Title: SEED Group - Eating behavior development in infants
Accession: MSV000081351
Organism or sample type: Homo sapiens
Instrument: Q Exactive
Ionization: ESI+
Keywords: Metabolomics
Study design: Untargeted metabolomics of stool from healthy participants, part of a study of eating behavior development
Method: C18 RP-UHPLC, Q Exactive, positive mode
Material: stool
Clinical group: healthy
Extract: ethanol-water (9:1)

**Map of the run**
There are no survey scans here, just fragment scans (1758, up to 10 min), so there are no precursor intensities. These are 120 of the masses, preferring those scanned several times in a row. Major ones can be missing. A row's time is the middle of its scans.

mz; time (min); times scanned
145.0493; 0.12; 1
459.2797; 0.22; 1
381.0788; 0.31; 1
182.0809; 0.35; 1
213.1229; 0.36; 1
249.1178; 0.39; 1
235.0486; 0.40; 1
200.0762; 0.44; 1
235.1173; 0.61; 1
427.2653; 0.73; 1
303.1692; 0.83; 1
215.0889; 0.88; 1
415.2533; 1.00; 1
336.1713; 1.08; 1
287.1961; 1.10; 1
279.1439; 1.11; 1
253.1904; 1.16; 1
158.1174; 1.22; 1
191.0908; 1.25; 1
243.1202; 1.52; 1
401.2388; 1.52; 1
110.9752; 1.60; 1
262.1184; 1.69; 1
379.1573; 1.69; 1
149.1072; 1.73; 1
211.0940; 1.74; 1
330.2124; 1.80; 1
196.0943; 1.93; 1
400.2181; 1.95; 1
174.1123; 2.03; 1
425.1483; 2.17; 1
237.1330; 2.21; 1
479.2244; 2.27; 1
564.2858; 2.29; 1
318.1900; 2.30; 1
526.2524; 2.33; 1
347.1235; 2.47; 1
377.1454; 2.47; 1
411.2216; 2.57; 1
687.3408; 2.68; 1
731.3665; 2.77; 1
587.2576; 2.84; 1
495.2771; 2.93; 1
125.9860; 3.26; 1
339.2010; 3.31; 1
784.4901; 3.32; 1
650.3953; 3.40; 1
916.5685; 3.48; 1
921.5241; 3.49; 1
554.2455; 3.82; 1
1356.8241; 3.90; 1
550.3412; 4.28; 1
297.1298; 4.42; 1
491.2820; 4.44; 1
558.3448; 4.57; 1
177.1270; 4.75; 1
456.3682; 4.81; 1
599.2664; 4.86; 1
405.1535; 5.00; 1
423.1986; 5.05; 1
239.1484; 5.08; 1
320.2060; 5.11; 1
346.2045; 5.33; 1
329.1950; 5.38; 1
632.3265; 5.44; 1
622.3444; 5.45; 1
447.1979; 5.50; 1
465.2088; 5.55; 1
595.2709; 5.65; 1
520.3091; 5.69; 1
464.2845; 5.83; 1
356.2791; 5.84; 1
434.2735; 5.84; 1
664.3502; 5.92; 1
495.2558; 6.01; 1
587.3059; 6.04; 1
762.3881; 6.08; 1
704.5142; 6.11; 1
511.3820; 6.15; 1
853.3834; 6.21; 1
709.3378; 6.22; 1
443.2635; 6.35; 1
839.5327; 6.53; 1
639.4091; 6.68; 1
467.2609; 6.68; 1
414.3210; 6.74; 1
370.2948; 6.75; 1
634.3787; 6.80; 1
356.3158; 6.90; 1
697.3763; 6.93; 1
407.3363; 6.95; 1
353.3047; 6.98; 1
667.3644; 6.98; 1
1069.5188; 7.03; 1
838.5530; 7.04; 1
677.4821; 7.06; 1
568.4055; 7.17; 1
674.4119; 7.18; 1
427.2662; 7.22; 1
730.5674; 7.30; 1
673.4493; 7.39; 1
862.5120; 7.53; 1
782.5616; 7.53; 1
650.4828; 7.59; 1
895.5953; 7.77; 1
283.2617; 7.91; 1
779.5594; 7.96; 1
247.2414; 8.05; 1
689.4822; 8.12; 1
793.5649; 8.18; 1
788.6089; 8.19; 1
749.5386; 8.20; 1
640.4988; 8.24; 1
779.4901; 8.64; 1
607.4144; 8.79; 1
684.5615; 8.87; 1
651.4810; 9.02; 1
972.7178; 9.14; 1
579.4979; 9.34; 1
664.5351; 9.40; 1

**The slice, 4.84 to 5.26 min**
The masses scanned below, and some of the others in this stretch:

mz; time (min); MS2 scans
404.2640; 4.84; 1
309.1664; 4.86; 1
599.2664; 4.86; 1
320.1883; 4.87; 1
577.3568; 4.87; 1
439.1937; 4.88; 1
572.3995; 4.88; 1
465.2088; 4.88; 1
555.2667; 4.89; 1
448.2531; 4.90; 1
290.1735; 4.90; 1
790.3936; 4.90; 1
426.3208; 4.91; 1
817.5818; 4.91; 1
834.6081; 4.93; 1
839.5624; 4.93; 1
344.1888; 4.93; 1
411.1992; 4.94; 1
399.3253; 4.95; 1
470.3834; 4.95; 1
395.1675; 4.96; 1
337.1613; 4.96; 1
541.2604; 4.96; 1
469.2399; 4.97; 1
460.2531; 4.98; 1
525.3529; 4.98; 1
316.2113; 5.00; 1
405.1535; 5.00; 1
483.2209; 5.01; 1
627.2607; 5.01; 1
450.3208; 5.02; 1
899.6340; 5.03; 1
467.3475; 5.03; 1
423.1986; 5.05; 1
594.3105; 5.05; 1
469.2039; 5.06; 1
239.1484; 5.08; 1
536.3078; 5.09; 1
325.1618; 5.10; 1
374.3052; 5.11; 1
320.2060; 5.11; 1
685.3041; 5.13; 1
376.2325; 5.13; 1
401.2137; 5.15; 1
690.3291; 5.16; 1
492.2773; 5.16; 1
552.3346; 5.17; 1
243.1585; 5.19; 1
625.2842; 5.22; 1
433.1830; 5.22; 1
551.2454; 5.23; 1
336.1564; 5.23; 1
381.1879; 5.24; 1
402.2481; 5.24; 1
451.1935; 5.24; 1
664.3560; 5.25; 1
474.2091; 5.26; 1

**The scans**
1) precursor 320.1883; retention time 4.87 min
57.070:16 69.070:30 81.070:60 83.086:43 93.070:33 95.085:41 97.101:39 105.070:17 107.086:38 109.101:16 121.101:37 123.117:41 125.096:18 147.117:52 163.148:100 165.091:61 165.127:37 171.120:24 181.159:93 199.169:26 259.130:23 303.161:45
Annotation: Ion formula C15H30NO4S+; adduct and structure open. Estimated probability 1.00. Class: Carboxylic acids and derivatives.
Peaks:
  57.070 = C4H9+
  69.070 = C5H9+
  81.070 = C6H9+
  83.086 = C6H11+
  93.070 = C7H9+
  95.085 = C7H11+
  97.101 = C7H13+
  105.070 = C8H9+
  107.086 = C8H11+
  109.101 = C8H13+
  121.101 = C9H13+
  123.117 = C9H15+
  125.096 = C8H13O+
  147.117 = C11H15+
  163.148 = C12H19+
  165.091 = C10H13O2+
  165.127 = C11H17O+
  171.120 = C10H19S+
  181.159 = C12H21O+
  199.169 = C12H23O2+

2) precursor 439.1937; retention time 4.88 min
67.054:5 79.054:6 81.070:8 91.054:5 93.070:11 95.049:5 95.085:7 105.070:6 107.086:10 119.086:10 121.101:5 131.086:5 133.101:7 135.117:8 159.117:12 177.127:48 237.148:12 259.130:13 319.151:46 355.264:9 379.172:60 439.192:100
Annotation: Ion C20H32NaO9+, likely [M+Na]+ of C20H32O9; structure open. Estimated probability 0.96. Class: Carboxylic acids and derivatives.
Peaks:
  67.054 = C5H7+
  79.054 = C6H7+
  81.070 = C6H9+
  91.054 = C7H7+
  93.070 = C7H9+
  95.049 = C6H7O+
  95.085 = C7H11+
  105.070 = C8H9+
  107.086 = C8H11+
  119.086 = C9H11+
  121.101 = C9H13+
  131.086 = C10H11+
  135.117 = C10H15+
  159.117 = C12H15+
  177.127 = C12H17O+
  237.148 = C14H21O3+
  259.130 = C14H20NaO3+
  319.151 = C16H24NaO5+
  379.172 = C18H28NaO7+
  439.192 = C20H32NaO9+ precursor

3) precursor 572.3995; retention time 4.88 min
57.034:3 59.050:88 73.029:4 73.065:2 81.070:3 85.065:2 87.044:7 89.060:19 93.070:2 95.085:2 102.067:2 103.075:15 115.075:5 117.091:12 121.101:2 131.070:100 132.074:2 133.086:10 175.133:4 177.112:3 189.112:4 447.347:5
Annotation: Ion C27H58NO11+, likely [M+NH4]+ of C27H54O11; structure open. Estimated probability 0.95.
Peaks:
  59.050 = C3H7O+
  73.029 = C3H5O2+
  87.044 = C4H7O2+
  89.060 = C4H9O2+
  103.075 = C5H11O2+
  115.075 = C6H11O2+
  117.091 = C6H13O2+
  131.070 = C6H11O3+
  189.112 = C9H17O4+
Candidates for C27H54O11 [M+NH4]+, with the chance of each:
  0.10 CC(O)COC(C)COC(C)COC(C)COC(C)COC(C)COC(C)COC(C)COC(C)C(=O)O (in silico)
  0.08 CC(O)COC(C)COC(C)COC(C)C(=O)OC(C)COC(C)COC(C)COC(C)COC(C)CO
  0.07 CC(O)COC(C)COC(C)COC(C)COC(C)COC(C)COC(C)COC(C)COCCC(=O)O
  0.75 other

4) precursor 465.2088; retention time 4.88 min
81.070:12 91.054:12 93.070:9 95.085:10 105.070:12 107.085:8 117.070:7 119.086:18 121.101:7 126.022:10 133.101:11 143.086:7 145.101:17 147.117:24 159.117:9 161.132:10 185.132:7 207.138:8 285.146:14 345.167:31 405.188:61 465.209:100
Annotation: Ion C22H34NaO9+, likely [M+Na]+ of C22H34O9; structure open. Estimated probability 0.97.
Peaks:
  81.070 = C6H9+
  91.054 = C7H7+
  93.070 = C7H9+
  95.085 = C7H11+
  105.070 = C8H9+
  107.085 = C8H11+
  117.070 = C9H9+
  119.086 = C9H11+
  121.101 = C9H13+
  143.086 = C11H11+
  145.101 = C11H13+
  147.117 = C11H15+
  159.117 = C12H15+
  161.132 = C12H17+
  185.132 = C14H17+
  207.138 = C13H19O2+
  285.146 = C16H22NaO3+
  345.167 = C18H26NaO5+
  405.188 = C20H30NaO7+
  465.209 = C22H34NaO9+ precursor

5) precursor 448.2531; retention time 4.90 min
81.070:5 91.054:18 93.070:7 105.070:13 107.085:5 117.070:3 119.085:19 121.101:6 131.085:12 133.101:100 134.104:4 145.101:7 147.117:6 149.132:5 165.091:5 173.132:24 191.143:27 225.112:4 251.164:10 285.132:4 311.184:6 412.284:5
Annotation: Ion C21H38NO9+, likely [M+NH4]+ of C21H34O9; structure open. Estimated probability 0.97.
Peaks:
  81.070 = C6H9+
  91.054 = C7H7+
  93.070 = C7H9+
  105.070 = C8H9+
  107.085 = C8H11+
  119.085 = C9H11+
  121.101 = C9H13+
  131.085 = C10H11+
  145.101 = C11H13+
  147.117 = C11H15+
  149.132 = C11H17+
  165.091 = C10H13O2+
  173.132 = C13H17+
  191.143 = C13H19O+
  225.112 = C12H17O4+
  251.164 = C15H23O3+
  311.184 = C17H27O5+

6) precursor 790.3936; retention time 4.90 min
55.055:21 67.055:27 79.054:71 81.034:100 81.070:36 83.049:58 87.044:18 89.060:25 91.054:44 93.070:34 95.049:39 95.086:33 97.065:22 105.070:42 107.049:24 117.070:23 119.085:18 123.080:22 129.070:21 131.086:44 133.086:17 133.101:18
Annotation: Small ions: 131.086 C10H11+, 129.070 C10H9+, 123.080 C8H11O+, 119.085 C9H11+, 117.070 C9H9+, 107.049 C7H7O+, 105.070 C8H9+, 97.065 C6H9O+, 95.086 C7H11+, 95.049 C6H7O+, 93.070 C7H9+, 91.054 C7H7+, 89.060 C4H9O2+, 87.044 C4H7O2+, 83.049 C5H7O+, 81.070 C6H9+, 81.034 C5H5O+, 79.054 C6H7+, 67.055 C5H7+, 55.055 C4H7+. Possible markers: 91.054 (benzyl or tropylium), 89.060 (polyethylene glycol unit). No confident formula. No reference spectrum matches.

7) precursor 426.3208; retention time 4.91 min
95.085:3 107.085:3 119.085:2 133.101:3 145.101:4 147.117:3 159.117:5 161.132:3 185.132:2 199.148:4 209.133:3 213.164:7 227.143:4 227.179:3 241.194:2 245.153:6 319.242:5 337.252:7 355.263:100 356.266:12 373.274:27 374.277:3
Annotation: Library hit: cholic acid; C24H40O5; [M+NH4]+; CC(CCC(=O)O)C1CCC2C3C(O)CC4CC(O)CCC4(C)C3CC(O)C12C. Class: Steroids and steroid derivatives.
Peaks:
  95.085 = C7H11+
  107.085 = C8H11+
  119.085 = C9H11+
  145.101 = C11H13+
  147.117 = C11H15+
  159.117 = C12H15+
  161.132 = C12H17+
  185.132 = C14H17+
  199.148 = C15H19+
  209.133 = C16H17+
  213.164 = C16H21+
  227.143 = C16H19O+
  227.179 = C17H23+
  337.252 = C24H33O+
  355.263 = C24H35O2+
  373.274 = C24H37O3+

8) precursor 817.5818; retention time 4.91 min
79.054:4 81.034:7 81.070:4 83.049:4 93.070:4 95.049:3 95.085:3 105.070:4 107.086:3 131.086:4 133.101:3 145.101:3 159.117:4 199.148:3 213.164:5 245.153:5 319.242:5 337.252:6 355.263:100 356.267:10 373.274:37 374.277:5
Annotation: Appears at about the same time as scan 7, and the two masses fit one molecule, C24H40O5, as [M+NH4]+ there and [2M+H]+ here. So this ion is probably C48H81O10+.
Peaks:
  79.054 = C6H7+
  81.034 = C5H5O+
  81.070 = C6H9+
  83.049 = C5H7O+
  105.070 = C8H9+
  159.117 = C12H15+
  213.164 = C16H21+
  245.153 = C16H21O2+
  319.242 = C24H31+
  337.252 = C24H33O+
  355.263 = C24H35O2+
  373.274 = C24H37O3+

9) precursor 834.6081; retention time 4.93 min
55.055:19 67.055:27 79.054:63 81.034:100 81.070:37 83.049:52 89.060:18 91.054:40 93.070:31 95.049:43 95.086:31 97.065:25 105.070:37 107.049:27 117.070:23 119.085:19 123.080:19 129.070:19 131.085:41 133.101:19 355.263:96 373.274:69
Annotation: Elutes with scan 7, and the two masses fit one molecule, C24H40O5, as [M+NH4]+ there and [2M+NH4]+ here. That would make the ion C48H84NO10+.
Peaks:
  55.055 = C4H7+
  67.055 = C5H7+
  79.054 = C6H7+
  81.034 = C5H5O+
  81.070 = C6H9+
  83.049 = C5H7O+
  91.054 = C7H7+
  93.070 = C7H9+
  95.049 = C6H7O+
  95.086 = C7H11+
  97.065 = C6H9O+
  105.070 = C8H9+
  107.049 = C7H7O+
  117.070 = C9H9+
  119.085 = C9H11+
  123.080 = C8H11O+
  129.070 = C10H9+
  131.085 = C10H11+
  355.263 = C24H35O2+
  373.274 = C24H37O3+

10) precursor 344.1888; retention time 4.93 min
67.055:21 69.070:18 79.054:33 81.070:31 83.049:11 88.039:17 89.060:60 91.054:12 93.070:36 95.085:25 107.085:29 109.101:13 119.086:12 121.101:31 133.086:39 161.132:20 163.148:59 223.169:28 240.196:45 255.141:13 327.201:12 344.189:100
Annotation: Ion formula probably C17H30NO4S+. Estimated probability 0.63.
Peaks:
  67.055 = C5H7+
  69.070 = C5H9+
  79.054 = C6H7+
  81.070 = C6H9+
  83.049 = C5H7O+
  88.039 = C3H6NO2+
  91.054 = C7H7+
  93.070 = C7H9+
  95.085 = C7H11+
  107.085 = C8H11+
  109.101 = C8H13+
  119.086 = C9H11+
  121.101 = C9H13+
  161.132 = C12H17+
  163.148 = C12H19+
  223.169 = C14H23O2+
  240.196 = C14H26NO2+
  255.141 = C14H23O2S+
  344.189 = C17H30NO4S+ precursor

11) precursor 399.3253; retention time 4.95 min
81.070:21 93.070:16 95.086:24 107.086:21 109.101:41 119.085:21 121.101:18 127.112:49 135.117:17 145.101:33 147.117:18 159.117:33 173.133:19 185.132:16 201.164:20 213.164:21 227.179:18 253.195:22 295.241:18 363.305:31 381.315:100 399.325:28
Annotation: Ion formula C27H43O2+; adduct and structure open. Estimated probability 1.00. Class: Steroids and steroid derivatives.
Peaks:
  81.070 = C6H9+
  93.070 = C7H9+
  95.086 = C7H11+
  107.086 = C8H11+
  109.101 = C8H13+
  119.085 = C9H11+
  121.101 = C9H13+
  127.112 = C8H15O+
  135.117 = C10H15+
  145.101 = C11H13+
  147.117 = C11H15+
  159.117 = C12H15+
  173.133 = C13H17+
  185.132 = C14H17+
  201.164 = C15H21+
  213.164 = C16H21+
  227.179 = C17H23+
  253.195 = C19H25+
  295.241 = C22H31+
  363.305 = C27H39+
  381.315 = C27H41O+
  399.325 = C27H43O2+ precursor

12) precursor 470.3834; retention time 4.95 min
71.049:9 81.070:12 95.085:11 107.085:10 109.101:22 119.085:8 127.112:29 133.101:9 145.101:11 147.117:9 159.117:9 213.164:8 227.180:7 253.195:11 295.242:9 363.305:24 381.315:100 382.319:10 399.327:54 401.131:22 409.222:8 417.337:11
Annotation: Ion C27H52NO5+, likely [M+NH4]+ of C27H48O5; structure open. Estimated probability 0.96. Class: Steroids and steroid derivatives.
Peaks:
  71.049 = C4H7O+
  81.070 = C6H9+
  95.085 = C7H11+
  107.085 = C8H11+
  109.101 = C8H13+
  119.085 = C9H11+
  127.112 = C8H15O+
  145.101 = C11H13+
  147.117 = C11H15+
  159.117 = C12H15+
  213.164 = C16H21+
  227.180 = C17H23+
  253.195 = C19H25+
  381.315 = C27H41O+
  399.327 = C27H43O2+
  417.337 = C27H45O3+
Candidates for C27H48O5 [M+NH4]+, with the chance of each:
  0.14 5beta-Bufol, CC(CCCC(C)(O)CO)C1CCC2C3C(O)CC4CC(O)CCC4(C)C3CC(O)C12C
  0.08 5b-Cholestane-3a,7a,12a,24,25-pentol, CC(CCC(O)C(C)(C)O)C1CCC2C3C(O)CC4CC(O)CCC4(C)C3CC(O)C12C
  0.05 5b-Cholestane-3a,7a,12a,23R,25-pentol, CC(CC(O)CC(C)(C)O)C1CCC2C3C(O)CC4CC(O)CCC4(C)C3CC(O)C12C
  0.04 5beta-cholestane-3alpha,7alpha,12alpha,24,26-pentol, CC(CO)C(O)CCC(C)C1CCC2C3C(O)CC4CC(O)CCC4(C)C3CC(O)C12C
  0.69 other

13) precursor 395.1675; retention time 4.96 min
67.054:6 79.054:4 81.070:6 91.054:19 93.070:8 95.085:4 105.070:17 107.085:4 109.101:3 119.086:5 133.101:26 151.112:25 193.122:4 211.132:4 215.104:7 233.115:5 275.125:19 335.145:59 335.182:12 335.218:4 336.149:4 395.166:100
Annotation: Ion C18H28NaO8+, likely [M+Na]+ of C18H28O8; structure open. Estimated probability 0.98. Class: Carboxylic acids and derivatives.
Peaks:
  67.054 = C5H7+
  79.054 = C6H7+
  81.070 = C6H9+
  91.054 = C7H7+
  93.070 = C7H9+
  95.085 = C7H11+
  105.070 = C8H9+
  107.085 = C8H11+
  109.101 = C8H13+
  119.086 = C9H11+
  151.112 = C10H15O+
  193.122 = C12H17O2+
  211.132 = C12H19O3+
  215.104 = C12H16NaO2+
  233.115 = C12H18NaO3+
  275.125 = C14H20NaO4+
  335.145 = C16H24NaO6+
  395.166 = C18H28NaO8+ precursor

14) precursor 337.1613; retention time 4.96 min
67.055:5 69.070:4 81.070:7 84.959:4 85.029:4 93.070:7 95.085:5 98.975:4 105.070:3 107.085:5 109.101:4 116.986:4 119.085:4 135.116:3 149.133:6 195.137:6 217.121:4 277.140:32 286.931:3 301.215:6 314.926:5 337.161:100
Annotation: Ion C16H26NaO6+, likely [M+Na]+ of C16H26O6; structure open. Estimated probability 0.95.
Peaks:
  67.055 = C5H7+
  69.070 = C5H9+
  81.070 = C6H9+
  85.029 = C4H5O2+
  93.070 = C7H9+
  95.085 = C7H11+
  105.070 = C8H9+
  107.085 = C8H11+
  109.101 = C8H13+
  119.085 = C9H11+
  135.116 = C10H15+
  149.133 = C11H17+
  195.137 = C12H19O2+
  277.140 = C14H22NaO4+
  337.161 = C16H26NaO6+ precursor

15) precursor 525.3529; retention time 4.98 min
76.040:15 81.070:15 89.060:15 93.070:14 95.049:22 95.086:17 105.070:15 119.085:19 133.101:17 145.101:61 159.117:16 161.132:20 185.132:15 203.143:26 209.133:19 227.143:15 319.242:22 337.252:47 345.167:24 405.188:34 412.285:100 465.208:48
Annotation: Ion formula probably C28H49N2O7+. This ion alone may not settle the call. Estimated probability 0.56.
Peaks:
  76.040 = C2H6NO2+
  81.070 = C6H9+
  93.070 = C7H9+
  95.049 = C6H7O+
  95.086 = C7H11+
  105.070 = C8H9+
  119.085 = C9H11+
  145.101 = C11H13+
  159.117 = C12H15+
  161.132 = C12H17+
  185.132 = C14H17+
  203.143 = C14H19O+
  209.133 = C16H17+
  227.143 = C16H19O+
  412.285 = C26H38NO3+

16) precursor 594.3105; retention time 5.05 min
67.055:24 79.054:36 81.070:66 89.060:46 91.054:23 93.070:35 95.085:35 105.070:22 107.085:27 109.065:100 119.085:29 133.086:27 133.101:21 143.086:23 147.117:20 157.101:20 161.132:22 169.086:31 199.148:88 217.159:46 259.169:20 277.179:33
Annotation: Ion C27H48NO13+, likely [M+NH4]+ of C27H44O13; structure open. Estimated probability 0.98.
Peaks:
  67.055 = C5H7+
  79.054 = C6H7+
  81.070 = C6H9+
  89.060 = C4H9O2+
  91.054 = C7H7+
  93.070 = C7H9+
  95.085 = C7H11+
  105.070 = C8H9+
  107.085 = C8H11+
  109.065 = C7H9O+
  119.085 = C9H11+
  143.086 = C11H11+
  147.117 = C11H15+
  157.101 = C12H13+
  161.132 = C12H17+
  169.086 = C9H13O3+
  199.148 = C15H19+
  217.159 = C15H21O+
  259.169 = C17H23O2+
  277.179 = C17H25O3+

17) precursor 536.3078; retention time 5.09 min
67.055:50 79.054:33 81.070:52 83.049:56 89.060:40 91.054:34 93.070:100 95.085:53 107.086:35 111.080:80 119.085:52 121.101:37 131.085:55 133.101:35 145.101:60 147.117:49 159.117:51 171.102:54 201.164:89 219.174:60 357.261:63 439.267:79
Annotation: Ion C25H46NO11+, likely [M+NH4]+ of C25H42O11; structure open. Estimated probability 0.91.
Peaks:
  67.055 = C5H7+
  79.054 = C6H7+
  81.070 = C6H9+
  83.049 = C5H7O+
  89.060 = C4H9O2+
  91.054 = C7H7+
  93.070 = C7H9+
  95.085 = C7H11+
  107.086 = C8H11+
  111.080 = C7H11O+
  119.085 = C9H11+
  121.101 = C9H13+
  131.085 = C10H11+
  145.101 = C11H13+
  147.117 = C11H15+
  159.117 = C12H15+
  171.102 = C9H15O3+
  201.164 = C15H21+
  219.174 = C15H23O+

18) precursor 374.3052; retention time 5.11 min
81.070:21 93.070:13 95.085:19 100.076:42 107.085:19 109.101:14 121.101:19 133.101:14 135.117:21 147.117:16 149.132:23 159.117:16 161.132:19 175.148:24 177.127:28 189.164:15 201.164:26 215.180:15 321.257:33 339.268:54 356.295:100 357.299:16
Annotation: Ion formula probably C24H40NO2+. Estimated probability 0.70.
Peaks:
  81.070 = C6H9+
  93.070 = C7H9+
  95.085 = C7H11+
  100.076 = C5H10NO+
  107.085 = C8H11+
  109.101 = C8H13+
  121.101 = C9H13+
  135.117 = C10H15+
  147.117 = C11H15+
  149.132 = C11H17+
  159.117 = C12H15+
  161.132 = C12H17+
  175.148 = C13H19+
  177.127 = C12H17O+
  189.164 = C14H21+
  201.164 = C15H21+
  215.180 = C16H23+
  321.257 = C24H33+
  339.268 = C24H35O+
  356.295 = C24H38NO+
Candidates, with the chance of each:
  0.18 CC(CCC(N)=O)C1CCC2C3CC=C4CC(O)CCC4(C)C3CCC12C as [M+H]+
  0.05 CC(CCC(N)=O)C1CCC2C3C(O)CC4CC(O)CCC4(C)C3CCC12C as [M+H-H2O]+
  0.04 CC(CCC(N)=O)C1CCC2C3CC(O)C4CC(O)CCC4(C)C3CCC12C as [M+H-H2O]+ (in silico)
  0.73 other

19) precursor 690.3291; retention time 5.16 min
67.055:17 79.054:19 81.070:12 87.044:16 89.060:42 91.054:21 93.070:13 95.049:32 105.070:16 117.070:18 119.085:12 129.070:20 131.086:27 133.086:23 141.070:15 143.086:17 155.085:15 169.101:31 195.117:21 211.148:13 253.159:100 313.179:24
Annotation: Ion C32H52NO15+, likely [M+NH4]+ of C32H48O15; structure open. Estimated probability 0.80.
Peaks:
  67.055 = C5H7+
  79.054 = C6H7+
  81.070 = C6H9+
  87.044 = C4H7O2+
  89.060 = C4H9O2+
  91.054 = C7H7+
  93.070 = C7H9+
  95.049 = C6H7O+
  105.070 = C8H9+
  117.070 = C9H9+
  119.085 = C9H11+
  129.070 = C10H9+
  131.086 = C10H11+
  141.070 = C11H9+
  143.086 = C11H11+
  155.085 = C12H11+
  169.101 = C13H13+
  195.117 = C15H15+
  211.148 = C16H19+
  253.159 = C18H21O+
  313.179 = C20H25O3+

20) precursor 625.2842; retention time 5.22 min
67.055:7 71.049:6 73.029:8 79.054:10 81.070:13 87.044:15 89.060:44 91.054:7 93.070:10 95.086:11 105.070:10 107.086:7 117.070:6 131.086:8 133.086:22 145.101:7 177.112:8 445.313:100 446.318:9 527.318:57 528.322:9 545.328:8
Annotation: Ion formula probably C26H50NaO13S+. This ion alone may not settle the call. Estimated probability 0.67.
Peaks:
  67.055 = C5H7+
  71.049 = C4H7O+
  73.029 = C3H5O2+
  79.054 = C6H7+
  81.070 = C6H9+
  87.044 = C4H7O2+
  89.060 = C4H9O2+
  91.054 = C7H7+
  93.070 = C7H9+
  95.086 = C7H11+
  105.070 = C8H9+
  107.086 = C8H11+
  117.070 = C9H9+
  131.086 = C10H11+
  145.101 = C11H13+
  177.112 = C8H17O4+
  445.313 = C22H46NaO7+
  527.318 = C26H48NaO9+
  545.328 = C26H50NaO10+

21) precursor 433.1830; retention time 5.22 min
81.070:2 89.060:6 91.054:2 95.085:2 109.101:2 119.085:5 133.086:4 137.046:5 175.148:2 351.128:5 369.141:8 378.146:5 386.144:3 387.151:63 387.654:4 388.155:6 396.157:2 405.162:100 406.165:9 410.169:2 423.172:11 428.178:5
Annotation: Small ions: 137.046 C5H5N4O+, 89.060 C4H9O2+. No confident formula. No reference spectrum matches.

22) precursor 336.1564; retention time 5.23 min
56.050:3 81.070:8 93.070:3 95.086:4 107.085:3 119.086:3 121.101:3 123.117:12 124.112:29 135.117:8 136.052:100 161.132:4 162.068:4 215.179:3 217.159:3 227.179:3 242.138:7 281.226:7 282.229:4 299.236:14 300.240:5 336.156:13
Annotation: Small ions: 135.117 C10H15+, 124.112 C8H14N+, 123.117 C9H15+, 81.070 C6H9+. Ranked ion formulas (unconfirmed): C14H27NO6P+ 0.34. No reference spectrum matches.

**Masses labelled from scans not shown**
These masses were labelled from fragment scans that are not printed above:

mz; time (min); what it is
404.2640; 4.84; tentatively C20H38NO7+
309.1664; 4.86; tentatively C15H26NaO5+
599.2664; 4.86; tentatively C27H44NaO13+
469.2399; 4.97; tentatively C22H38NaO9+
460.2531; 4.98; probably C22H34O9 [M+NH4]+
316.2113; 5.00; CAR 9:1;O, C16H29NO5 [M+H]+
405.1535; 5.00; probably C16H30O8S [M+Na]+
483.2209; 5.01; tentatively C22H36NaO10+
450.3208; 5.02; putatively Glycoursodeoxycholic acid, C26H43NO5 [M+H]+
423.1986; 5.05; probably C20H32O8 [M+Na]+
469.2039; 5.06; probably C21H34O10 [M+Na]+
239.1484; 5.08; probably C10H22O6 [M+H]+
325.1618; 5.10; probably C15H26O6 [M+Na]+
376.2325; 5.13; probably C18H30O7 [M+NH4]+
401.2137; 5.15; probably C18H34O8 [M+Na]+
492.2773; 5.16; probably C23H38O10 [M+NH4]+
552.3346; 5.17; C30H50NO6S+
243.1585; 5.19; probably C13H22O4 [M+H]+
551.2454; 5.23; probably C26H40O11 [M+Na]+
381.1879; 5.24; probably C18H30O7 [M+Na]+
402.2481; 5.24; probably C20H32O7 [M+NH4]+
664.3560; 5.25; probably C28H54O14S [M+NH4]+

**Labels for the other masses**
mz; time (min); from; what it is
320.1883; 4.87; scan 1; C15H30NO4S+
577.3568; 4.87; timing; probably [M+Na]+ of the molecule that gives 572.3995 (C27H54O11)
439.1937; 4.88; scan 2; probably C20H32O9 [M+Na]+
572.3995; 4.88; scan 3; probably C27H54O11 [M+NH4]+
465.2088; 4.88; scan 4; probably C22H34O9 [M+Na]+
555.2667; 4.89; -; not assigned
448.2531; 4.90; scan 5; probably C21H34O9 [M+NH4]+
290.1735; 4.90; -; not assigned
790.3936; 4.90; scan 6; not assigned
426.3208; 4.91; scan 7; putatively cholic acid, C24H40O5 [M+NH4]+
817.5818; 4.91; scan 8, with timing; probably [2M+H]+ of the molecule that gives 426.3208 (putatively cholic acid)
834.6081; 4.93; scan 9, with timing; probably [2M+NH4]+ of the molecule that gives 426.3208 (putatively cholic acid)
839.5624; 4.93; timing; probably [2M+Na]+ of the molecule that gives 426.3208 (putatively cholic acid)
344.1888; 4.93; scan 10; tentatively C17H30NO4S+
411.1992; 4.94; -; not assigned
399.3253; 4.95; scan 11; C27H43O2+
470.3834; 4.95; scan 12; probably C27H48O5 [M+NH4]+
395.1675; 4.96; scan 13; probably C18H28O8 [M+Na]+
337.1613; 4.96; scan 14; probably C16H26O6 [M+Na]+
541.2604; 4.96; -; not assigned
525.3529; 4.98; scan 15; tentatively C28H49N2O7+
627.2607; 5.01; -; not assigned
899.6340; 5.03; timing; probably [2M+H]+ of the molecule that gives 450.3208 (putatively Glycoursodeoxycholic acid)
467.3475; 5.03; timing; probably [M+NH4]+ of the molecule that gives 450.3208 (putatively Glycoursodeoxycholic acid)
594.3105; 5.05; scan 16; probably C27H44O13 [M+NH4]+
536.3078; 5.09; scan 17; probably C25H42O11 [M+NH4]+
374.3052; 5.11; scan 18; tentatively C24H40NO2+
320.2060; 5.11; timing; probably [M+NH4]+ of the molecule that gives 325.1618 (C15H26O6)
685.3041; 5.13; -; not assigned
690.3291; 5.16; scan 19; probably C32H48O15 [M+NH4]+
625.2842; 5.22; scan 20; tentatively C26H50NaO13S+
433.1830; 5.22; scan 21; not assigned
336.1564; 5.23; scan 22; not assigned
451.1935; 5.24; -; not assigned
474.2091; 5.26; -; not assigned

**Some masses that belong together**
- At 4.88 min, 2 masses probably come from one molecule, C27H54O11: 572.3995 [M+NH4]+ and 577.3568 [M+Na]+.
- At 4.91 min, 4 masses probably come from one molecule, putatively cholic acid (C24H40O5): 426.3208 [M+NH4]+, 817.5818 [2M+H]+, 839.5624 [2M+Na]+ and 834.6081 [2M+NH4]+.
- At 5.02 min, 3 masses probably come from one molecule, putatively Glycoursodeoxycholic acid (C26H43NO5): 450.3208 [M+H]+, 467.3475 [M+NH4]+ and 899.6340 [2M+H]+.
- At 5.10 min, 2 masses probably come from one molecule, C15H26O6: 325.1618 [M+Na]+ and 320.2060 [M+NH4]+.